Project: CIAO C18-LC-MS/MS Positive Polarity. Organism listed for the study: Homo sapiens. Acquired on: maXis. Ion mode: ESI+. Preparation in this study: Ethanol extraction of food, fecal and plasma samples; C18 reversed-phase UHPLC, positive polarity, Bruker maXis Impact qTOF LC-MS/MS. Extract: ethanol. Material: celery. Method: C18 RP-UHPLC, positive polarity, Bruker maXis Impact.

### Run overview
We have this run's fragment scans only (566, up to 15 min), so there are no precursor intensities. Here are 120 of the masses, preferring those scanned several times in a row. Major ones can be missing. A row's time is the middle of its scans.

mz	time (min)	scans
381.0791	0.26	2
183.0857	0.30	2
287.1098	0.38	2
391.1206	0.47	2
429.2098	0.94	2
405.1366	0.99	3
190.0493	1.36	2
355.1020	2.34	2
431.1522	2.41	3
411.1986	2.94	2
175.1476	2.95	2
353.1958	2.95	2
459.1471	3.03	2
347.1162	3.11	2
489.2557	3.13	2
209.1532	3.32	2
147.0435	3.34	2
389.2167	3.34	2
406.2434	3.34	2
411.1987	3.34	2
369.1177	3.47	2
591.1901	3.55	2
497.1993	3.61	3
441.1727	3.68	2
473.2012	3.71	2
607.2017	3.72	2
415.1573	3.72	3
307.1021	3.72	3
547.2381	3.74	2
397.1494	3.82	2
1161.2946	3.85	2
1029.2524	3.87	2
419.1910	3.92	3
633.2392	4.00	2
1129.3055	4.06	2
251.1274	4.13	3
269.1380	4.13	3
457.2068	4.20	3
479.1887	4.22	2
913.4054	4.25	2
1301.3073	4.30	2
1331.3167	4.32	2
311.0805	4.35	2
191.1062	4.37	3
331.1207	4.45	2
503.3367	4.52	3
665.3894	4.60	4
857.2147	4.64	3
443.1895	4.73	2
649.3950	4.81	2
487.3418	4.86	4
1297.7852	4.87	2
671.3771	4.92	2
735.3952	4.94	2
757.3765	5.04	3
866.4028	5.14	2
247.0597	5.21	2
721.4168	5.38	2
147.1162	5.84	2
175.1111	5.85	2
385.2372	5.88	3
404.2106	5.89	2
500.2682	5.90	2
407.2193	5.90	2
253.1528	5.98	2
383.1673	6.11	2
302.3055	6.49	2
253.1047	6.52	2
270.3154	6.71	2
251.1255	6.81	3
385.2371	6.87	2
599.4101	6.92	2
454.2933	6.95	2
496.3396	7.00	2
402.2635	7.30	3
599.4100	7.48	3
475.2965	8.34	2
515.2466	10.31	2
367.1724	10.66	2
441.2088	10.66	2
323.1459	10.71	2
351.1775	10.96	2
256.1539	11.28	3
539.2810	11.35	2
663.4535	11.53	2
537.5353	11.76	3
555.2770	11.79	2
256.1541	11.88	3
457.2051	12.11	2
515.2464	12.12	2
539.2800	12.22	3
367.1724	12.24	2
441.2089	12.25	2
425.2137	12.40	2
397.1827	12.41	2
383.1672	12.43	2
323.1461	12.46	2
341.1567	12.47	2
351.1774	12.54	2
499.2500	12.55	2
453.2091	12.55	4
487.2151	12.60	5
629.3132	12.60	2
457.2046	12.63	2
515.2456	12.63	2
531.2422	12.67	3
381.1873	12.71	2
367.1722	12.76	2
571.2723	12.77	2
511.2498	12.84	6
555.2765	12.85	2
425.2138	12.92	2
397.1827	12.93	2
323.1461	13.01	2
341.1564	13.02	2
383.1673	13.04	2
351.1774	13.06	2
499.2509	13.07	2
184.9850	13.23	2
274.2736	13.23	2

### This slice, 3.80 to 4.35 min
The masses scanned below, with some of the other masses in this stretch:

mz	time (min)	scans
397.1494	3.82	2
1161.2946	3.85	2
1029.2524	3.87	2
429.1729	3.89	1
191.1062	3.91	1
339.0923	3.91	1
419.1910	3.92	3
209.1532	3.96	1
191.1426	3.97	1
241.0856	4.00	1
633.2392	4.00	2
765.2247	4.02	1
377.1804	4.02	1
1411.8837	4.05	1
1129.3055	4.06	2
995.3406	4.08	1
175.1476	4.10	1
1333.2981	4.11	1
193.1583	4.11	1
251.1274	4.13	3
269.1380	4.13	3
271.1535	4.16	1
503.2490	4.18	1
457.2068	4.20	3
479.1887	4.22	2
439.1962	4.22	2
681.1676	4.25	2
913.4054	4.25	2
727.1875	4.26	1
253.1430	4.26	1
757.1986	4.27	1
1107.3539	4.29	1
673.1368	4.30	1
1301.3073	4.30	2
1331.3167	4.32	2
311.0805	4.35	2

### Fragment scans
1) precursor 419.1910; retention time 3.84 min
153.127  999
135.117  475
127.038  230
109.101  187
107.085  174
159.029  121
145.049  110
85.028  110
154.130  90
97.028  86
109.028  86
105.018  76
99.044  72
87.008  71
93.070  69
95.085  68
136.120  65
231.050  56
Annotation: Ion C19H31O10+, likely [M+H]+ of C19H30O10; structure open.
Assigned peaks: 85.028 C4H5O2+; 87.008 C3H3O3+; 93.070 C7H9+; 95.085 C7H11+; 97.028 C5H5O2+; 99.044 C5H7O2+; 105.018 C3H5O4+; 107.085 C8H11+; 109.028 C6H5O2+; 109.101 C8H13+; 127.038 C6H7O3+; 135.117 C10H15+; 145.049 C6H9O4+; 153.127 C10H17O+; 159.029 C6H7O5+; 231.050 C9H11O7+
Candidates for C19H30O10 [M+H]+, with the chance of each: CC(C)C1=CC(OC2OC(COC(=O)CC(=O)O)C(O)C(O)C2O)C(C)(O)CC1: 13%; CC(C)C1=C(OC2OC(COC(=O)CC(=O)O)C(O)C(O)C2O)CC(C)(O)CC1: 5%; none of these: 82%

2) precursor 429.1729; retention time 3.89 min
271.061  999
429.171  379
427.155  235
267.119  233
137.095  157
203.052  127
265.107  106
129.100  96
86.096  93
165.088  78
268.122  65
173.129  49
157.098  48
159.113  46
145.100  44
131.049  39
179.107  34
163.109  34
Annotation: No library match. Formula: undetermined. Losses from the precursor: C6H10O5 to 267.119. Low-mass fragments fit 86.096 C5H12N+.

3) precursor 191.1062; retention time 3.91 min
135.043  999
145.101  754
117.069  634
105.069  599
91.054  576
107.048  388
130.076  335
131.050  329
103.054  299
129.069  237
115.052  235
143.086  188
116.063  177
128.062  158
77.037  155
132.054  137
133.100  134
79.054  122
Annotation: The ion is C12H15O2+.
Assigned peaks: 77.037 C6H5+; 79.054 C6H7+; 91.054 C7H7+; 103.054 C8H7+ loss of C4H8O2; 105.069 C8H9+ loss of C4H6O2; 107.048 C7H7O+ loss of C5H8O; 116.063 C9H8+•; 117.069 C9H9+ loss of C3H6O2; 128.062 C10H8+•; 129.069 C10H9+ loss of C2H6O2; 130.076 C10H10+•; 131.050 C9H7O+ loss of C3H8O; 133.100 C10H13+ loss of C2H2O2; 135.043 C8H7O2+ loss of C4H8; 143.086 C11H11+ loss of CH4O2; 145.101 C11H13+ loss of CH2O2

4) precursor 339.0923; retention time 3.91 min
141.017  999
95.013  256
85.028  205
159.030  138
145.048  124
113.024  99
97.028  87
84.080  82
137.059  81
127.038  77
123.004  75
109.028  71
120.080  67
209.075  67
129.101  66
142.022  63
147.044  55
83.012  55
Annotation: Ion C12H19O11+, likely [M+H]+ of C12H18O11; structure open.
Assigned peaks: 83.012 C4H3O2+; 85.028 C4H5O2+; 95.013 C5H3O2+; 97.028 C5H5O2+; 109.028 C6H5O2+; 127.038 C6H7O3+; 141.017 C6H5O4+; 145.048 C6H9O4+; 147.044 C9H7O2+

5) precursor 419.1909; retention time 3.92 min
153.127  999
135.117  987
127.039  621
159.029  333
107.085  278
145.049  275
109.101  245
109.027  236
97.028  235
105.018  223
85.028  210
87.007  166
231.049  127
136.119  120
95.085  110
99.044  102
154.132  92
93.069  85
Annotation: Ion C19H31O10+, likely [M+H]+ of C19H30O10; structure open.
Assigned peaks: 85.028 C4H5O2+; 87.007 C3H3O3+; 93.069 C7H9+; 95.085 C7H11+; 97.028 C5H5O2+; 99.044 C5H7O2+; 105.018 C3H5O4+; 107.085 C8H11+; 109.027 C6H5O2+; 109.101 C8H13+; 127.039 C6H7O3+; 135.117 C10H15+; 145.049 C6H9O4+; 153.127 C10H17O+; 159.029 C6H7O5+; 231.049 C9H11O7+
Candidates for C19H30O10 [M+H]+, with the chance of each: CC(C)C1=CC(OC2OC(COC(=O)CC(=O)O)C(O)C(O)C2O)C(C)(O)CC1: 13%; CC(C)C1=C(OC2OC(COC(=O)CC(=O)O)C(O)C(O)C2O)CC(C)(O)CC1: 5%; none of these: 82%

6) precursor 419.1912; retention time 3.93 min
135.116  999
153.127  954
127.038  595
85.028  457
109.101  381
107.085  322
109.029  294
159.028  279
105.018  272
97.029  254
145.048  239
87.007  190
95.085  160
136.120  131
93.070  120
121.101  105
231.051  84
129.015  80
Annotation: Ion C19H31O10+, likely [M+H]+ of C19H30O10; structure open.
Assigned peaks: 85.028 C4H5O2+; 87.007 C3H3O3+; 93.070 C7H9+; 95.085 C7H11+; 97.029 C5H5O2+; 105.018 C3H5O4+; 107.085 C8H11+; 109.029 C6H5O2+; 109.101 C8H13+; 121.101 C9H13+; 127.038 C6H7O3+; 135.116 C10H15+; 145.048 C6H9O4+; 153.127 C10H17O+; 159.028 C6H7O5+
Candidates for C19H30O10 [M+H]+, with the chance of each: CC(C)C1=CC(OC2OC(COC(=O)CC(=O)O)C(O)C(O)C2O)C(C)(O)CC1: 13%; CC(C)C1=C(OC2OC(COC(=O)CC(=O)O)C(O)C(O)C2O)CC(C)(O)CC1: 5%; none of these: 82%

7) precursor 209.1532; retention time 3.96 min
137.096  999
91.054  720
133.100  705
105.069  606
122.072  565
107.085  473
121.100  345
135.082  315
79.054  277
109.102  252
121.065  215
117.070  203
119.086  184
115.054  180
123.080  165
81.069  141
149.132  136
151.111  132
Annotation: The ion is C13H21O2+.
Assigned peaks: 79.054 C6H7+; 81.069 C6H9+; 91.054 C7H7+; 105.069 C8H9+; 107.085 C8H11+; 119.086 C9H11+ loss of C4H10O2; 121.065 C8H9O+ loss of C5H12O; 121.100 C9H13+ loss of C4H8O2; 122.072 C8H10O+•; 123.080 C8H11O+ loss of C5H10O; 133.100 C10H13+ loss of C3H8O2; 137.096 C9H13O+ loss of C4H8O; 149.132 C11H17+ loss of C2H4O2; 151.111 C10H15O+ loss of C3H6O
Candidates for C13H20O2 [M+H]+, with the chance of each: CC1=CC(=O)CC(C)(C)C1C=CC(C)O: 35%; none of these: 65%

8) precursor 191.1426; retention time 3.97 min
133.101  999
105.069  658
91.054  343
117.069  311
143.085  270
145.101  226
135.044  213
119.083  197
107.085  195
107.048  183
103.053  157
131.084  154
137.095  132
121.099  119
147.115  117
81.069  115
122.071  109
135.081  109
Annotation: The ion is C13H19O+.
Assigned peaks: 91.054 C7H7+; 103.053 C8H7+ loss of C5H12O; 105.069 C8H9+ loss of C5H10O; 107.048 C7H7O+ loss of C6H12; 107.085 C8H11+ loss of C5H8O; 117.069 C9H9+ loss of C4H10O; 133.101 C10H13+ loss of C3H6O; 135.081 C9H11O+ loss of C4H8; 137.095 C9H13O+ loss of C4H6; 143.085 C11H11+; 145.101 C11H13+ loss of C2H6O

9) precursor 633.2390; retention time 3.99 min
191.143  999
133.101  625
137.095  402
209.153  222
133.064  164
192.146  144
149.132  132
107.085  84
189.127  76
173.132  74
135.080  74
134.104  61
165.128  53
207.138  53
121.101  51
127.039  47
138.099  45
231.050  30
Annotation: The ion is C28H41O16+. Class: Fatty Acyls.
Assigned peaks: 107.085 C8H11+; 121.101 C9H13+; 127.039 C6H7O3+; 133.064 C9H9O+; 133.101 C10H13+; 135.080 C9H11O+; 137.095 C9H13O+; 149.132 C11H17+; 173.132 C13H17+; 189.127 C13H17O+; 191.143 C13H19O+; 207.138 C13H19O2+; 209.153 C13H21O2+

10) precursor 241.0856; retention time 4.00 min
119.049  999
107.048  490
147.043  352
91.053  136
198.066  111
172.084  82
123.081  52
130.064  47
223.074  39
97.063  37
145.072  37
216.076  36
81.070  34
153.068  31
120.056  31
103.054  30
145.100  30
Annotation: The ion is C15H13O3+.
Assigned peaks: 107.048 C7H7O+; 119.049 C8H7O+; 147.043 C9H7O2+ loss of C6H6O; 198.066 C13H10O2+•
Candidates for C15H12O3 [M+H]+, with the chance of each: 3-(4-hydroxyphenyl)-2,3-dihydrochromen-4-one, O=C1c2ccccc2OCC1c1ccc(O)cc1: 17%; 3-(4-hydroxyphenyl)-3,4-dihydrochromen-2-one, O=C1Oc2ccccc2CC1c1ccc(O)cc1: 3%; none of these: 80%

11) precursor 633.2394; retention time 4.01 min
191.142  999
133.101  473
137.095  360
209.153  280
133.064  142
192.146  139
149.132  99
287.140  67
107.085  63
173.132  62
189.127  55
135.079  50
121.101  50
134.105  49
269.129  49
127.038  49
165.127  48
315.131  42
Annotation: The ion is C28H41O16+. Class: Fatty Acyls.
Assigned peaks: 107.085 C8H11+; 121.101 C9H13+; 127.038 C6H7O3+; 133.064 C9H9O+; 133.101 C10H13+; 137.095 C9H13O+; 149.132 C11H17+; 165.127 C11H17O+; 173.132 C13H17+; 189.127 C13H17O+; 191.142 C13H19O+; 209.153 C13H21O2+

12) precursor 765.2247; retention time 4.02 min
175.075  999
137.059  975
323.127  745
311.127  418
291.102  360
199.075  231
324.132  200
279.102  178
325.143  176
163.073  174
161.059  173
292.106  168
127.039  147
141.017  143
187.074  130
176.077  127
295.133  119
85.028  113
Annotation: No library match. Formula: undetermined. Low-mass fragments fit 127.039 C6H7O3+, 85.028 C4H5O2+.

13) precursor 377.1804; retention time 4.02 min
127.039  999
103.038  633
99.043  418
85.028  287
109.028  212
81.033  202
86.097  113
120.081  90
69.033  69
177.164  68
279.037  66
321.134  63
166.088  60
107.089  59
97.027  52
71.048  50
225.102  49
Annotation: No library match. Ranked ion formulas (unconfirmed): C18H25N4O5+, score 0.10. Low-mass fragments fit 127.039 C6H7O3+, 109.028 C6H5O2+, 103.038 C4H7O3+, 86.097 C5H12N+, 85.028 C4H5O2+, 69.033 C4H5O+.

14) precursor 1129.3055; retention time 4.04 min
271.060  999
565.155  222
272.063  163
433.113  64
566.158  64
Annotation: The ion is C52H57O28+.
Assigned peaks: 271.060 C15H11O5+; 433.113 C21H21O10+
Candidates for C26H28O14 [2M+H]+, with the chance of each: Apiin, O=c1cc(-c2ccc(O)cc2)oc2cc(OC3OC(CO)C(O)C(O)C3OC3OCC(O)(CO)C3O)cc(O)c12: 17%; none of these: 83%

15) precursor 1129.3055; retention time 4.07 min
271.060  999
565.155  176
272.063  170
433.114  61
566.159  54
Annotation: The ion is C52H57O28+.
Assigned peaks: 271.060 C15H11O5+
Candidates for C26H28O14 [2M+H]+, with the chance of each: Apiin, O=c1cc(-c2ccc(O)cc2)oc2cc(OC3OC(CO)C(O)C(O)C3OC3OCC(O)(CO)C3O)cc(O)c12: 17%; none of these: 83%

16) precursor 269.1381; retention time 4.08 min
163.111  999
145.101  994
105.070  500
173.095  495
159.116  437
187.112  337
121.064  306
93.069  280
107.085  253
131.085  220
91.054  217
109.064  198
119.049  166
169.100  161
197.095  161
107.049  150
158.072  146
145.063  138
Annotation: Ion C14H21O5+, likely [M+H]+ of C14H20O5; structure open.
Assigned peaks: 91.054 C7H7+; 93.069 C7H9+; 105.070 C8H9+; 107.049 C7H7O+; 107.085 C8H11+; 109.064 C7H9O+; 119.049 C8H7O+; 121.064 C8H9O+; 131.085 C10H11+; 145.063 C10H9O+; 145.101 C11H13+; 158.072 C11H10O+•; 159.116 C12H15+; 163.111 C11H15O+; 169.100 C13H13+; 173.095 C12H13O+; 197.095 C14H13O+

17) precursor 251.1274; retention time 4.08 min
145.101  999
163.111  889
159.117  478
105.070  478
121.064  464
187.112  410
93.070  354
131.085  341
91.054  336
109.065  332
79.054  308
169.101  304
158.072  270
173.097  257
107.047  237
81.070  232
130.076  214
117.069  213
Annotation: Elutes with scan 16, and the two masses fit one molecule, C14H20O5, as [M+H]+ there and [M+H-H2O]+ here. The ion is then C14H19O4+.
Assigned peaks: 79.054 C6H7+; 81.070 C6H9+; 91.054 C7H7+; 93.070 C7H9+; 105.070 C8H9+; 109.065 C7H9O+; 117.069 C9H9+; 121.064 C8H9O+; 130.076 C10H10+•; 131.085 C10H11+; 145.101 C11H13+; 158.072 C11H10O+•; 159.117 C12H15+ loss of C2H4O4; 163.111 C11H15O+ loss of C3H4O3; 169.101 C13H13+; 173.097 C12H13O+ loss of C2H6O3; 187.112 C13H15O+ loss of CH2O2 + H2O

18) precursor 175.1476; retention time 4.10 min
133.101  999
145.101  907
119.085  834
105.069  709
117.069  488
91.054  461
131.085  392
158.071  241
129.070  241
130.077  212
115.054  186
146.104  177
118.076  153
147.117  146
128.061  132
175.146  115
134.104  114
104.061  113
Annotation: The ion is C13H19+.
Assigned peaks: 91.054 C7H7+ loss of C6H12; 105.069 C8H9+ loss of C5H10; 117.069 C9H9+ loss of C4H10; 119.085 C9H11+ loss of C4H8; 131.085 C10H11+ loss of C3H8; 133.101 C10H13+ loss of C3H6; 145.101 C11H13+ loss of C2H6; 147.117 C11H15+ loss of C2H4; 175.146 C13H19+ (precursor)

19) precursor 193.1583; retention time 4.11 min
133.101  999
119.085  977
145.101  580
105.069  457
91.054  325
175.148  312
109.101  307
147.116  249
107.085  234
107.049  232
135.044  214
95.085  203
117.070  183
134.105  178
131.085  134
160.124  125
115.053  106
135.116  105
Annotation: The ion is C13H21O+.
Assigned peaks: 91.054 C7H7+; 95.085 C7H11+ loss of C6H10O; 105.069 C8H9+ loss of C5H12O; 107.049 C7H7O+ loss of C6H14; 107.085 C8H11+ loss of C5H10O; 109.101 C8H13+ loss of C5H8O; 119.085 C9H11+ loss of C4H10O; 131.085 C10H11+; 133.101 C10H13+ loss of C3H8O; 135.116 C10H15+ loss of C3H6O; 145.101 C11H13+; 147.116 C11H15+ loss of C2H6O; 160.124 C12H16+•; 175.148 C13H19+ loss of H2O

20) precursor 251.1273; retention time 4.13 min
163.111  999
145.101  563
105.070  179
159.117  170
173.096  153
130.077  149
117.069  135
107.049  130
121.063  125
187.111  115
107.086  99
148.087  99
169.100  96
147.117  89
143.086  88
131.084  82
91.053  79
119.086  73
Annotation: Appears at about the same time as scan 16, and the two masses fit one molecule, C14H20O5, as [M+H]+ there and [M+H-H2O]+ here. The ion is then C14H19O4+.
Assigned peaks: 105.070 C8H9+; 107.049 C7H7O+; 107.086 C8H11+; 117.069 C9H9+; 119.086 C9H11+; 130.077 C10H10+•; 143.086 C11H11+; 145.101 C11H13+; 147.117 C11H15+; 163.111 C11H15O+ loss of C3H4O3; 169.100 C13H13+; 173.096 C12H13O+ loss of C2H6O3; 187.111 C13H15O+ loss of CH2O2 + H2O

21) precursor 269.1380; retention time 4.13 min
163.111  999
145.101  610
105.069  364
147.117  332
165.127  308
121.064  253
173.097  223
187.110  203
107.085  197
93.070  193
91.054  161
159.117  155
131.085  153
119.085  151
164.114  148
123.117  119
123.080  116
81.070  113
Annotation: Ion C14H21O5+, likely [M+H]+ of C14H20O5; structure open.
Assigned peaks: 81.070 C6H9+; 91.054 C7H7+; 93.070 C7H9+; 105.069 C8H9+; 107.085 C8H11+; 119.085 C9H11+; 121.064 C8H9O+; 123.080 C8H11O+; 123.117 C9H15+; 131.085 C10H11+; 145.101 C11H13+; 147.117 C11H15+; 163.111 C11H15O+; 165.127 C11H17O+

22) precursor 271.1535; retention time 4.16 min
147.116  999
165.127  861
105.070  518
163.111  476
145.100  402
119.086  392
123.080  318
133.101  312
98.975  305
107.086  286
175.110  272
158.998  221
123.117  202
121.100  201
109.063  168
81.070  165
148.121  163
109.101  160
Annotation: Ion C14H23O5+, likely [M+H]+ of C14H22O5; structure open.
Assigned peaks: 81.070 C6H9+; 105.070 C8H9+; 107.086 C8H11+; 109.063 C7H9O+; 109.101 C8H13+; 119.086 C9H11+; 121.100 C9H13+; 123.080 C8H11O+; 123.117 C9H15+; 133.101 C10H13+; 147.116 C11H15+; 163.111 C11H15O+; 165.127 C11H17O+; 175.110 C12H15O+
Candidates for C14H22O5 [M+H]+, with the chance of each: 10-hydroxy-4,9-dimethyldodeca-3,6-dienedioic acid, CC(=CCC(=O)O)CC=CCC(C)C(O)CC(=O)O: 11%; none of these: 89%

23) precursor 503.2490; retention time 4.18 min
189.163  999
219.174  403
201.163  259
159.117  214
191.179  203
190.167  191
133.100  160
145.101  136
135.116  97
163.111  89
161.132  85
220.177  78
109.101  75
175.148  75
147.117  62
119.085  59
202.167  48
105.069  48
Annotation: Best ion formula, uncertain: C24H39O11+.
Assigned peaks: 105.069 C8H9+; 109.101 C8H13+; 119.085 C9H11+; 133.100 C10H13+; 135.116 C10H15+; 145.101 C11H13+; 147.117 C11H15+; 159.117 C12H15+; 161.132 C12H17+; 163.111 C11H15O+; 175.148 C13H19+; 189.163 C14H21+; 191.179 C14H23+; 201.163 C15H21+; 219.174 C15H23O+

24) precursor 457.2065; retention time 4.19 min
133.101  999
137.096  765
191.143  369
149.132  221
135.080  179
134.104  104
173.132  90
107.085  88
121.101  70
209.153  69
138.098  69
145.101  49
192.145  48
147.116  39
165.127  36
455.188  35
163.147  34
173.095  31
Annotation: Ion C22H33O10+, likely [M+H]+ of C22H32O10; structure open.
Assigned peaks: 107.085 C8H11+; 121.101 C9H13+; 133.101 C10H13+; 135.080 C9H11O+; 137.096 C9H13O+; 145.101 C11H13+; 149.132 C11H17+; 173.132 C13H17+; 191.143 C13H19O+; 209.153 C13H21O2+
Candidates for C22H32O10 [M+H]+, with the chance of each: CC1=CC(=O)CC(C)(C)C1C=CC(C)OC1OC(COC(=O)CC(=O)O)C(O)C(O)C1O (in silico): 19%; none of these: 81%

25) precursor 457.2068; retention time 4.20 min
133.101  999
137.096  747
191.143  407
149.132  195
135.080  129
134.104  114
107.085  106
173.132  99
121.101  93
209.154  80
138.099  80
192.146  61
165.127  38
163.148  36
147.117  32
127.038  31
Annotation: The ion is C22H33O10+.
Assigned peaks: 107.085 C8H11+; 121.101 C9H13+; 133.101 C10H13+; 135.080 C9H11O+; 137.096 C9H13O+; 149.132 C11H17+; 173.132 C13H17+; 191.143 C13H19O+; 209.154 C13H21O2+

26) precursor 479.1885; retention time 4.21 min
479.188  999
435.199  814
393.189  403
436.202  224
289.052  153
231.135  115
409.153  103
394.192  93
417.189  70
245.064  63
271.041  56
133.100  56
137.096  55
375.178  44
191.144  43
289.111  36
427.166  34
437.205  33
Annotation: Comes out with scan 24, and together they fit one molecule, C22H32O10, as [M+H]+ there and [M+Na]+ here. So this ion is probably C22H32NaO10+.
Assigned peaks: 133.100 C10H13+; 137.096 C9H13O+; 231.135 C13H20NaO2+; 245.064 C10H13O7+; 271.041 C9H12NaO8+; 289.052 C9H14NaO9+; 289.111 C9H21O10+; 435.199 C21H32NaO8+ loss of CO2; 479.188 C22H32NaO10+ (precursor)
Candidates for C22H32O10 [M+Na]+, with the chance of each: CC1=CC(=O)CC(C)(C)C1C=CC(C)OC1OC(COC(=O)CC(=O)O)C(O)C(O)C1O (in silico): 19%; none of these: 81%

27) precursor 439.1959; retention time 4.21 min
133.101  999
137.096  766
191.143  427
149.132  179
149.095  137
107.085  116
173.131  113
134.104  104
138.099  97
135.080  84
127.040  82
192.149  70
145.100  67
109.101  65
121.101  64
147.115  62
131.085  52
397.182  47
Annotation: Appears at about the same time as scan 24, and the two masses fit one molecule, C22H32O10, as [M+H]+ there and [M+H-H2O]+ here. The ion is then C22H31O9+.
Assigned peaks: 107.085 C8H11+; 109.101 C8H13+; 121.101 C9H13+; 127.040 C6H7O3+; 131.085 C10H11+; 133.101 C10H13+; 135.080 C9H11O+; 137.096 C9H13O+; 145.100 C11H13+; 149.095 C10H13O+; 149.132 C11H17+; 173.131 C13H17+; 191.143 C13H19O+

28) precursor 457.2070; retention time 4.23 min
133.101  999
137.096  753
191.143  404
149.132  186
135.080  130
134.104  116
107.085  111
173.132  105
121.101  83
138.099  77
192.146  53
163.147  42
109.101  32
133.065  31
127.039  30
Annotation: The ion is C22H33O10+. Class: Fatty Acyls.
Assigned peaks: 107.085 C8H11+; 121.101 C9H13+; 133.101 C10H13+; 135.080 C9H11O+; 137.096 C9H13O+; 149.132 C11H17+; 163.147 C12H19+; 173.132 C13H17+; 191.143 C13H19O+

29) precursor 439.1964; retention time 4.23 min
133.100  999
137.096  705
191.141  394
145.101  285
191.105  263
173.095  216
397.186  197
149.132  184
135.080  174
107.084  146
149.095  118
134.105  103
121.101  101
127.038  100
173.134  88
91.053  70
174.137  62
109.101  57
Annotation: Elutes with scan 24, and the two masses fit one molecule, C22H32O10, as [M+H]+ there and [M+H-H2O]+ here. So this ion is probably C22H31O9+.
Assigned peaks: 91.053 C7H7+; 107.084 C8H11+; 109.101 C8H13+; 121.101 C9H13+; 127.038 C6H7O3+; 133.100 C10H13+; 135.080 C9H11O+; 137.096 C9H13O+; 145.101 C11H13+; 149.095 C10H13O+; 149.132 C11H17+; 173.095 C12H13O+; 191.105 C12H15O2+; 397.186 C20H29O8+ loss of C2H2O

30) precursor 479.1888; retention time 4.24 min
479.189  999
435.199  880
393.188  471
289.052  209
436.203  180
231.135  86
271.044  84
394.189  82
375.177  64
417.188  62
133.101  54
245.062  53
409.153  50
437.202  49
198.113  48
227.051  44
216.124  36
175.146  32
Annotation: Elutes with scan 24, and together they fit one molecule, C22H32O10, as [M+H]+ there and [M+Na]+ here. That would make the ion C22H32NaO10+.
Assigned peaks: 133.101 C10H13+; 231.135 C13H20NaO2+; 245.062 C8H14NaO7+; 271.044 C11H11O8+; 289.052 C9H14NaO9+; 393.188 C19H30NaO7+ loss of C3H2O3; 417.188 C21H30NaO7+ loss of CH2O3; 435.199 C21H32NaO8+ loss of CO2
Candidates for C22H32O10 [M+Na]+, with the chance of each: CC1=CC(=O)CC(C)(C)C1C=CC(C)OC1OC(COC(=O)CC(=O)O)C(O)C(O)C1O (in silico): 19%; none of these: 81%

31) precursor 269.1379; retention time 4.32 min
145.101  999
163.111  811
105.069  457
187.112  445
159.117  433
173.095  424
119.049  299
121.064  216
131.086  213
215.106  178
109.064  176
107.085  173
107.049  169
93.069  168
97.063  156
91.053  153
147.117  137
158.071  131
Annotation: Ion C14H21O5+, likely [M+H]+ of C14H20O5; structure open.
Assigned peaks: 91.053 C7H7+; 93.069 C7H9+; 105.069 C8H9+; 107.049 C7H7O+; 107.085 C8H11+; 109.064 C7H9O+; 119.049 C8H7O+; 121.064 C8H9O+; 131.086 C10H11+; 145.101 C11H13+; 147.117 C11H15+; 158.071 C11H10O+•; 159.117 C12H15+; 163.111 C11H15O+; 173.095 C12H13O+; 187.112 C13H15O+; 215.106 C14H15O2+ loss of 3 H2O

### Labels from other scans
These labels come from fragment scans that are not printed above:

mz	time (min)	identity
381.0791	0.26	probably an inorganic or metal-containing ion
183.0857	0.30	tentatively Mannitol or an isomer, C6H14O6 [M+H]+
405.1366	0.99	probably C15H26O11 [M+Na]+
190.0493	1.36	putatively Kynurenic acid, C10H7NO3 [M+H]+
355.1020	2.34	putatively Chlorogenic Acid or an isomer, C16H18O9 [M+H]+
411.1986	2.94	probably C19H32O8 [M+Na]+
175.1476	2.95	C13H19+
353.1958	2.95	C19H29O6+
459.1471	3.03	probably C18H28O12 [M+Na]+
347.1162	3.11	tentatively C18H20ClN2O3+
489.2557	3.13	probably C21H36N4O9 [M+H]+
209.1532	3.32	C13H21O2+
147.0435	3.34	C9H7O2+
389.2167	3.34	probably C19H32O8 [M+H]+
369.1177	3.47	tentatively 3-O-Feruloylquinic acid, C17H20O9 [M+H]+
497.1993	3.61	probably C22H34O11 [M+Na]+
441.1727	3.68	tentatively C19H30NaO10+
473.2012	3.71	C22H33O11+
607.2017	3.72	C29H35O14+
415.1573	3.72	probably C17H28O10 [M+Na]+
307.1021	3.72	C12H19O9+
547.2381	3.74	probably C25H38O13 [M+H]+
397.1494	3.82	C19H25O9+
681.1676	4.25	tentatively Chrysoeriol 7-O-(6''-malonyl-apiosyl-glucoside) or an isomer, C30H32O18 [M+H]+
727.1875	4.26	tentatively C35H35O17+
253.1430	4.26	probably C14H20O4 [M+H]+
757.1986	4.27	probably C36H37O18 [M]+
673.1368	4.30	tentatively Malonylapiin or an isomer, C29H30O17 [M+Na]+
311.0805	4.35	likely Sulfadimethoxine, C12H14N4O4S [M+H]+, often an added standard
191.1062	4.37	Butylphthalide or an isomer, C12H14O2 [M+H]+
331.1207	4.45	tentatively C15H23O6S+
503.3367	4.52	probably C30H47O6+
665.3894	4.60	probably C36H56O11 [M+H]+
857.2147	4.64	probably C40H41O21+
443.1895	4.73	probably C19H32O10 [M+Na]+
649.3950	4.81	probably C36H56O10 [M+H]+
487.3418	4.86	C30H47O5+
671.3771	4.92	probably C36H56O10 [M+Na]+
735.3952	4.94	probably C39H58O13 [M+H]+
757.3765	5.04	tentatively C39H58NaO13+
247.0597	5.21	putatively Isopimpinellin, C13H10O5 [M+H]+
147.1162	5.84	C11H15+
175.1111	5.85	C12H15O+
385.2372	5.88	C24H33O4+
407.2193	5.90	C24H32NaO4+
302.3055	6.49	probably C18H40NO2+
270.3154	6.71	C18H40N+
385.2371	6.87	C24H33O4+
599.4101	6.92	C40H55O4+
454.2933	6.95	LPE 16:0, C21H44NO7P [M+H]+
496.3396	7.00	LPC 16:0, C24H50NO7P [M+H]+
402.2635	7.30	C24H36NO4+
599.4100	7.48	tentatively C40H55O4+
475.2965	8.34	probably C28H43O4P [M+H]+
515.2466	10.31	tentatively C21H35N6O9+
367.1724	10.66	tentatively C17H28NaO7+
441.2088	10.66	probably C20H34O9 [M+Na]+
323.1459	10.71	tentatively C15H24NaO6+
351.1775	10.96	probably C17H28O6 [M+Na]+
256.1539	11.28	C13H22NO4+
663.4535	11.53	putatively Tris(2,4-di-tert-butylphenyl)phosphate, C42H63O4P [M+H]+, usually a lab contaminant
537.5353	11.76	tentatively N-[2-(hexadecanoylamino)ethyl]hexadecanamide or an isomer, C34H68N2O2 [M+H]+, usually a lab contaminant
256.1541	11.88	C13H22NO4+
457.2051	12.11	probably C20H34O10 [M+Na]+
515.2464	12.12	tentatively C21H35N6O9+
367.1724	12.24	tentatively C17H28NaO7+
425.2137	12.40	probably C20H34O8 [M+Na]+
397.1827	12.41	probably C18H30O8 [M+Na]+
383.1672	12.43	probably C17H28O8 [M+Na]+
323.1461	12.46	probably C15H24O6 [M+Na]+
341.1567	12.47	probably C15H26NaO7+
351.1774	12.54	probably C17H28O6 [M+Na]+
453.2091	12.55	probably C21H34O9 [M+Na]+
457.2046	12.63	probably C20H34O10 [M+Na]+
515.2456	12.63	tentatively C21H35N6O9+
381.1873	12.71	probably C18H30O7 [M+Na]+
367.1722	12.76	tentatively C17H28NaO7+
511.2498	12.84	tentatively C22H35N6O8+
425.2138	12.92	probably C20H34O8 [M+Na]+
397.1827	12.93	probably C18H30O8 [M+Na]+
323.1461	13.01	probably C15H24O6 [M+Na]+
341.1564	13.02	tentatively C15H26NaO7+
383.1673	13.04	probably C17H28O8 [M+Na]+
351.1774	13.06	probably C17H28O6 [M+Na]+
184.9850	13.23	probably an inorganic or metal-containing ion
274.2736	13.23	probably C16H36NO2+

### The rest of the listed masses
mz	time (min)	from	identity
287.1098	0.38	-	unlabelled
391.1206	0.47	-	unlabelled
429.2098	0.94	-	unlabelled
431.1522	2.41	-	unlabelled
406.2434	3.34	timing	probably [M+NH4]+ of the molecule that gives 389.2167 (C19H32O8)
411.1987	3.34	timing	probably [M+Na]+ of the molecule that gives 389.2167 (C19H32O8)
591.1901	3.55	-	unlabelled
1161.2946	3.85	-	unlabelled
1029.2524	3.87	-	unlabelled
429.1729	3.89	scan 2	unlabelled
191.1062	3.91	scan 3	C12H15O2+
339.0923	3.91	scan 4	probably C12H18O11 [M+H]+
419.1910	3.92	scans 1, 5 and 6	probably C19H30O10 [M+H]+
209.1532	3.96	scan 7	C13H21O2+
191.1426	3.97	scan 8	C13H19O+
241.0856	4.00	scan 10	C15H13O3+
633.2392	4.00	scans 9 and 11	C28H41O16+
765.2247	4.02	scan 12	unlabelled
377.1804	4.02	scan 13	unlabelled
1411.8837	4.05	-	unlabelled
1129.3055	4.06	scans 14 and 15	C52H57O28+
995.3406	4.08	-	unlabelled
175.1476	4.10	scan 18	C13H19+
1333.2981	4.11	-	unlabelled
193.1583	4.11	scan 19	C13H21O+
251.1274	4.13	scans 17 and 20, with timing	probably [M+H-H2O]+ of the molecule that gives 269.1380 (C14H20O5)
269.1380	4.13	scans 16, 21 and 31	probably C14H20O5 [M+H]+
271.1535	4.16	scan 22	probably C14H22O5 [M+H]+
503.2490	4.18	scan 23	tentatively C24H39O11+
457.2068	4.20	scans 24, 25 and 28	probably C22H32O10 [M+H]+
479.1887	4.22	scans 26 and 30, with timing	probably [M+Na]+ of the molecule that gives 457.2068 (C22H32O10)
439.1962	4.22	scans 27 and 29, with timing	probably [M+H-H2O]+ of the molecule that gives 457.2068 (C22H32O10)
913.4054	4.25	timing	probably [2M+H]+ of the molecule that gives 457.2068 (C22H32O10)
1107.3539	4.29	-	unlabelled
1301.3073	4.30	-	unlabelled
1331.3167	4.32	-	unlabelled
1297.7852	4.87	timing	probably [2M+H]+ of the molecule that gives 649.3950 (C36H56O10)
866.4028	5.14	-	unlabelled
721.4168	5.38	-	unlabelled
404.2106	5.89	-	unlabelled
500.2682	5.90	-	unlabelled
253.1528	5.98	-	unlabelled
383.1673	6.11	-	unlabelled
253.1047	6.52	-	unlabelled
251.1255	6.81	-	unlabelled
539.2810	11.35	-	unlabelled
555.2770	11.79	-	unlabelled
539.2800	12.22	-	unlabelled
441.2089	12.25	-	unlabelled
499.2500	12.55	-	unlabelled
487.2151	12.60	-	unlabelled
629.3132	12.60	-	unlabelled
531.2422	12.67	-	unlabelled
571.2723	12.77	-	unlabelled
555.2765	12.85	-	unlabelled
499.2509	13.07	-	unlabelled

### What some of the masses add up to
- At 3.34 min, 3 masses probably come from one molecule, C19H32O8: 389.2167 [M+H]+, 411.1987 [M+Na]+ and 406.2434 [M+NH4]+.
- At 4.13 min, 2 masses probably come from one molecule, C14H20O5: 269.1380 [M+H]+ and 251.1274 [M+H-H2O]+.
- At 4.20 min, 4 masses probably come from one molecule, C22H32O10: 457.2068 [M+H]+, 479.1887 [M+Na]+, 439.1962 [M+H-H2O]+ and 913.4054 [2M+H]+.
- At 4.81 min, 2 masses probably come from one molecule, C36H56O10: 649.3950 [M+H]+ and 1297.7852 [2M+H]+.